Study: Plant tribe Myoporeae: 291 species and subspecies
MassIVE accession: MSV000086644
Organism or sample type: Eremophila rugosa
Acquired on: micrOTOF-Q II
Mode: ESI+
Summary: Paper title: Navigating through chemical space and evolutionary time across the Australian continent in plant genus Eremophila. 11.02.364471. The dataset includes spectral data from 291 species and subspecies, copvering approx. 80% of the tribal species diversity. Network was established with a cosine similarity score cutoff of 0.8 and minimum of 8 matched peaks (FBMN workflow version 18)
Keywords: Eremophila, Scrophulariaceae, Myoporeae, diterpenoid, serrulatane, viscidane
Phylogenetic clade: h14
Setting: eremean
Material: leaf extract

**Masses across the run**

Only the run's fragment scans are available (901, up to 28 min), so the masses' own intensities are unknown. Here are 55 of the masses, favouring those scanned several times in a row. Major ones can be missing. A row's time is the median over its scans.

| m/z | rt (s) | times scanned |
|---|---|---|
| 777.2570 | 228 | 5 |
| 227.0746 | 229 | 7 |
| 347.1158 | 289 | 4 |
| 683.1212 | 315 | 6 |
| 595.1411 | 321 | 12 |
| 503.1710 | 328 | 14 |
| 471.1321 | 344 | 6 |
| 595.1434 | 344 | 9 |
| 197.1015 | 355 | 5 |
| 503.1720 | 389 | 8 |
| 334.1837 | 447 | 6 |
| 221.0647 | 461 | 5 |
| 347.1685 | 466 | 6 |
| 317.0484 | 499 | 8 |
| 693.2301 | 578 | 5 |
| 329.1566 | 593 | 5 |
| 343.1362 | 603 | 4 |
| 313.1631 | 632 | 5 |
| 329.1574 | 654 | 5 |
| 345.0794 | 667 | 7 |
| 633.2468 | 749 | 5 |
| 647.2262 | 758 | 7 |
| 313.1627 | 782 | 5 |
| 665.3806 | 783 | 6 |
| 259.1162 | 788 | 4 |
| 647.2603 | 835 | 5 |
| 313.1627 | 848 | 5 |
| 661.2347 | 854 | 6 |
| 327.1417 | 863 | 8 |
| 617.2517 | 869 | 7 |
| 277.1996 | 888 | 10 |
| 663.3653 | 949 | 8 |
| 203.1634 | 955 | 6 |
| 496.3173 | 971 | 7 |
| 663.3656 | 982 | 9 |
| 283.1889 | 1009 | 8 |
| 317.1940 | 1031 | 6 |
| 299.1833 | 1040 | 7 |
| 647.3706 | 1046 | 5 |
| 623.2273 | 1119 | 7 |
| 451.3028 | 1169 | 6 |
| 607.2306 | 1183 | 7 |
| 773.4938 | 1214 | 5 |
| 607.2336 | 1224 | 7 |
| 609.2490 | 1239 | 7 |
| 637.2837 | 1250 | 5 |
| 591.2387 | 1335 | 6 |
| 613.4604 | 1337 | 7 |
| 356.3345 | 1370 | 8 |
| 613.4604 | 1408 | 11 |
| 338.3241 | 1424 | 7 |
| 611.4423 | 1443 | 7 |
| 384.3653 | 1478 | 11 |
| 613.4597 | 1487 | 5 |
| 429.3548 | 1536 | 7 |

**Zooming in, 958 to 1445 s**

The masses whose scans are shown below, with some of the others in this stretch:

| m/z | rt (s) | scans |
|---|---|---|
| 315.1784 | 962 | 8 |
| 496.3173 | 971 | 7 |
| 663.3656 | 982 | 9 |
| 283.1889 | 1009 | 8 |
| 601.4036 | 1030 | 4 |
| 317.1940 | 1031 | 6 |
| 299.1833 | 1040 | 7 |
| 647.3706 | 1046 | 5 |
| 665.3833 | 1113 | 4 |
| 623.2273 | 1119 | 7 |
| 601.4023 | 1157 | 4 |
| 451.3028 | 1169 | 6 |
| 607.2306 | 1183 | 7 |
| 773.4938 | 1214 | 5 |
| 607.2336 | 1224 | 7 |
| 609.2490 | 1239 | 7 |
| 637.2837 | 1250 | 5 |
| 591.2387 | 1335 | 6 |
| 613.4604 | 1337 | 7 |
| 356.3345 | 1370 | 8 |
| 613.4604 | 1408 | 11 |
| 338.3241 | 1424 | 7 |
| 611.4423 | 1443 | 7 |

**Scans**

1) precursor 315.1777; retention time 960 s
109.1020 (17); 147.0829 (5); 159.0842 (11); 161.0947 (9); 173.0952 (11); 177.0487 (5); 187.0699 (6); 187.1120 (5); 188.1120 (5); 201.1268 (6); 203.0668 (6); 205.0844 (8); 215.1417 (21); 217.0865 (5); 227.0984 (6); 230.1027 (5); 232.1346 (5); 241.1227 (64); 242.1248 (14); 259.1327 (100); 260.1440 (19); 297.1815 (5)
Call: Reads as calcium adduct ion (CaC13H32O4Na+).

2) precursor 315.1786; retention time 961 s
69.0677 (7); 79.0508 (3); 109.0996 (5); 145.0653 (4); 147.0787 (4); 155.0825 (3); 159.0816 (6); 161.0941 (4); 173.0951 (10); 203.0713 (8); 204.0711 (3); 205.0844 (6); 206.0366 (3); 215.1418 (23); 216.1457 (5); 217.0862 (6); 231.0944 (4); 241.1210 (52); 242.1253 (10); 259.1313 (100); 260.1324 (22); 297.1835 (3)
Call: Reads as calcium adduct ion (CaC13H32O4Na+).

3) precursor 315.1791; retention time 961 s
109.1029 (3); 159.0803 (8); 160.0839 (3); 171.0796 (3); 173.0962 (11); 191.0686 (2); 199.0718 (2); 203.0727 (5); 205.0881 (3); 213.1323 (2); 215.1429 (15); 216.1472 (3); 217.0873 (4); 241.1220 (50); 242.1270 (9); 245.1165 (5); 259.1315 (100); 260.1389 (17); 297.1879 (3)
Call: Reads as calcium adduct ion (CaC13H32O4Na+).

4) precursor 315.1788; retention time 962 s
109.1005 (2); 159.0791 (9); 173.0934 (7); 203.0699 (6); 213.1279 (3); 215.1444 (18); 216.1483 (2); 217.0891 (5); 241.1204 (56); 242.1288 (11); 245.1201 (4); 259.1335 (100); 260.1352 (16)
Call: Reads as calcium adduct ion (CaC13H32O4Na+).

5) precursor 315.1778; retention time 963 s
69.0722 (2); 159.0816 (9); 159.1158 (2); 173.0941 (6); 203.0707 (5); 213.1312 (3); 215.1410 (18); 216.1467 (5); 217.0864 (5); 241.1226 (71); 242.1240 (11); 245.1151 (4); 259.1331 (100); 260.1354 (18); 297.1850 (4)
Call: Reads as calcium adduct ion (CaC13H32O4Na+).

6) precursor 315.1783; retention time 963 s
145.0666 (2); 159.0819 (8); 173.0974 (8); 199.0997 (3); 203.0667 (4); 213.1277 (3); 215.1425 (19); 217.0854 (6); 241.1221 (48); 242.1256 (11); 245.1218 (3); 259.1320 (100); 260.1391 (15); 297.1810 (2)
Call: Reads as calcium adduct ion (CaC13H32O4Na+).

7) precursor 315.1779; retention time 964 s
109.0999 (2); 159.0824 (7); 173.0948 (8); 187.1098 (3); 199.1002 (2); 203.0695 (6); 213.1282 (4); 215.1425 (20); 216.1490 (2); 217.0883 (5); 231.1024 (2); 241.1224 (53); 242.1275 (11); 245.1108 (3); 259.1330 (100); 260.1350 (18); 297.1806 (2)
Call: Reads as calcium adduct ion (CaC13H32O4Na+).

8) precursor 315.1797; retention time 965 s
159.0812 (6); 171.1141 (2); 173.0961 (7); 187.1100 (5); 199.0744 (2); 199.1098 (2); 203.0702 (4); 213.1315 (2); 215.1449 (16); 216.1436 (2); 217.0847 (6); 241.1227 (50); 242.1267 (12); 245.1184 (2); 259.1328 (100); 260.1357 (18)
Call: Reads as calcium adduct ion (CaC13H32O4Na+).

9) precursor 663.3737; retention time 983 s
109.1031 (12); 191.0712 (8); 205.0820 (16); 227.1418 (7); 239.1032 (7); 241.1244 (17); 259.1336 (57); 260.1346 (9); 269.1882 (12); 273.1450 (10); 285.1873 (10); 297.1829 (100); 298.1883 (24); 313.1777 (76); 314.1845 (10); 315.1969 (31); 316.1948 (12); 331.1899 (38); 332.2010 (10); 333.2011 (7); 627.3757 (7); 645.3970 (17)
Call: Ion formula probably C36H55O11+. This ion alone may not settle the call.
Peaks: 191.0712 C11H11O3+; 227.1418 C16H19O+; 241.1244 C16H17O2+; 259.1336 C16H19O3+; 269.1882 C19H25O+; 273.1450 C17H21O3+; 285.1873 C19H25O2+; 297.1829 C20H25O2+; 313.1777 C20H25O3+; 315.1969 C20H27O3+; 331.1899 C20H27O4+

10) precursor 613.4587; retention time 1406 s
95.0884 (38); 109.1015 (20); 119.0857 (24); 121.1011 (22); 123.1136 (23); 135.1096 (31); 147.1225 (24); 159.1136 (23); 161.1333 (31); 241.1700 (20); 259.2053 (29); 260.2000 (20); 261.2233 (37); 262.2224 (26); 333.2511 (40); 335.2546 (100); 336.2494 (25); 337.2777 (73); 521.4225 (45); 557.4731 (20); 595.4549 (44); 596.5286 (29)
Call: Ion formula probably C37H61N2O5+.
Peaks: 109.1015 C8H13+; 119.0857 C9H11+; 121.1011 C9H13+; 159.1136 C7H15N2O2+; 161.1333 C12H17+; 241.1700 C16H21N2+; 259.2053 C18H27O+; 260.2000 C17H26NO+; 261.2233 C18H29O+; 333.2511 C20H33N2O2+; 336.2494 C20H34NO3+; 521.4225 C32H57O5+ (C5H4N2 lost); 557.4731 C35H61N2O3+ (C2O2 lost)

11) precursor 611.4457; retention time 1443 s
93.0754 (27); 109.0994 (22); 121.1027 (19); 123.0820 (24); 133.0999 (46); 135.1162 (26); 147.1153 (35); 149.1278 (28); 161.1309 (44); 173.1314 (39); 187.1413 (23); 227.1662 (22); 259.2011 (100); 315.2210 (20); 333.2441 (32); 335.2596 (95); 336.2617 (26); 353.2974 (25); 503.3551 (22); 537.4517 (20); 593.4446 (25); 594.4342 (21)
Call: Ion formula probably C42H59O3+.
Possible structures for C42H58O3 [M+H]+ (probability): Rhodobacterioxanthin, COC(C)(C)CC=CC(C)=CC=CC(C)=CC=CC(C)=CC=CC=C(C=O)C=CC=C(C)C=CC=C(C)C=CCC(C)(C)OC 0.32; none of these 0.68
Peaks: 109.0994 C8H13+; 121.1027 C9H13+; 123.0820 C8H11O+; 133.0999 C10H13+; 135.1162 C10H15+; 147.1153 C11H15+; 161.1309 C12H17+; 173.1314 C13H17+; 227.1662 C13H23O3+; 333.2441 C21H33O3+; 335.2596 C21H35O3+; 503.3551 C34H47O3+

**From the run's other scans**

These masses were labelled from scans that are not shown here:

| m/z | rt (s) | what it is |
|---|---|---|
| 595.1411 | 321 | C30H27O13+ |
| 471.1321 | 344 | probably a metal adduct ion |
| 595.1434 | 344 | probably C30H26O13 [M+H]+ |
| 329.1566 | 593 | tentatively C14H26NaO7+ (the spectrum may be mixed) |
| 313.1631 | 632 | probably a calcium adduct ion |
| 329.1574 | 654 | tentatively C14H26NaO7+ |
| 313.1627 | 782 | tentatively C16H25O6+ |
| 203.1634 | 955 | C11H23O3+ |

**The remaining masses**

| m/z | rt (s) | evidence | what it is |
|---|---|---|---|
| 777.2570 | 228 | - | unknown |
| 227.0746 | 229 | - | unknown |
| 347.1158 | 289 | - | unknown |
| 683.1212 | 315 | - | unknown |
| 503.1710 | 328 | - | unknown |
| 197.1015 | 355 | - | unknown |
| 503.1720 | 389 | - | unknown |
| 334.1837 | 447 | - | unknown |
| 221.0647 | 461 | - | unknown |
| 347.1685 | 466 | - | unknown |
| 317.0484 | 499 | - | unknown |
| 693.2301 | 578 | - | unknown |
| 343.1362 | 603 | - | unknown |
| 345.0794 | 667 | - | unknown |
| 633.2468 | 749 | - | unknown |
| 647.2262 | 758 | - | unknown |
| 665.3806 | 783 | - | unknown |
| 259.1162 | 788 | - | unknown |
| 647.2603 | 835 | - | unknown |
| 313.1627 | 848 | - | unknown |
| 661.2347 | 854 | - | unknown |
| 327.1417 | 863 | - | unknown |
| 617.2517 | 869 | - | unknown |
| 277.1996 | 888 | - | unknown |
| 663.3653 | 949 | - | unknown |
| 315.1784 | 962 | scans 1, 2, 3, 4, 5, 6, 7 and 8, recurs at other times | probably a calcium adduct ion (perhaps background, or a peak's tail) |
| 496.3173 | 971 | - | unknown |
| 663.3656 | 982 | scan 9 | tentatively C36H55O11+ |
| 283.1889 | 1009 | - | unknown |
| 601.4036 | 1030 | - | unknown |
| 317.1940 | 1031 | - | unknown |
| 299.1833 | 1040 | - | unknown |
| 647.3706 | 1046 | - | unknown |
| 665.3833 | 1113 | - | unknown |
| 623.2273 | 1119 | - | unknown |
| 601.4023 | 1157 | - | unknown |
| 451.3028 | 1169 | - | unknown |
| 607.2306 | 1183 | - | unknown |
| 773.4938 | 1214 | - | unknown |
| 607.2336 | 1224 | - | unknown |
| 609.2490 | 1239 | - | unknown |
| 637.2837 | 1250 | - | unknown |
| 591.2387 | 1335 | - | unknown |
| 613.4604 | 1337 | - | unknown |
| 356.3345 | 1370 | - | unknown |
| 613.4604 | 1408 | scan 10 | tentatively C37H61N2O5+ |
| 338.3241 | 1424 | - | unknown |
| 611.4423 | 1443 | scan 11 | tentatively C42H59O3+ |
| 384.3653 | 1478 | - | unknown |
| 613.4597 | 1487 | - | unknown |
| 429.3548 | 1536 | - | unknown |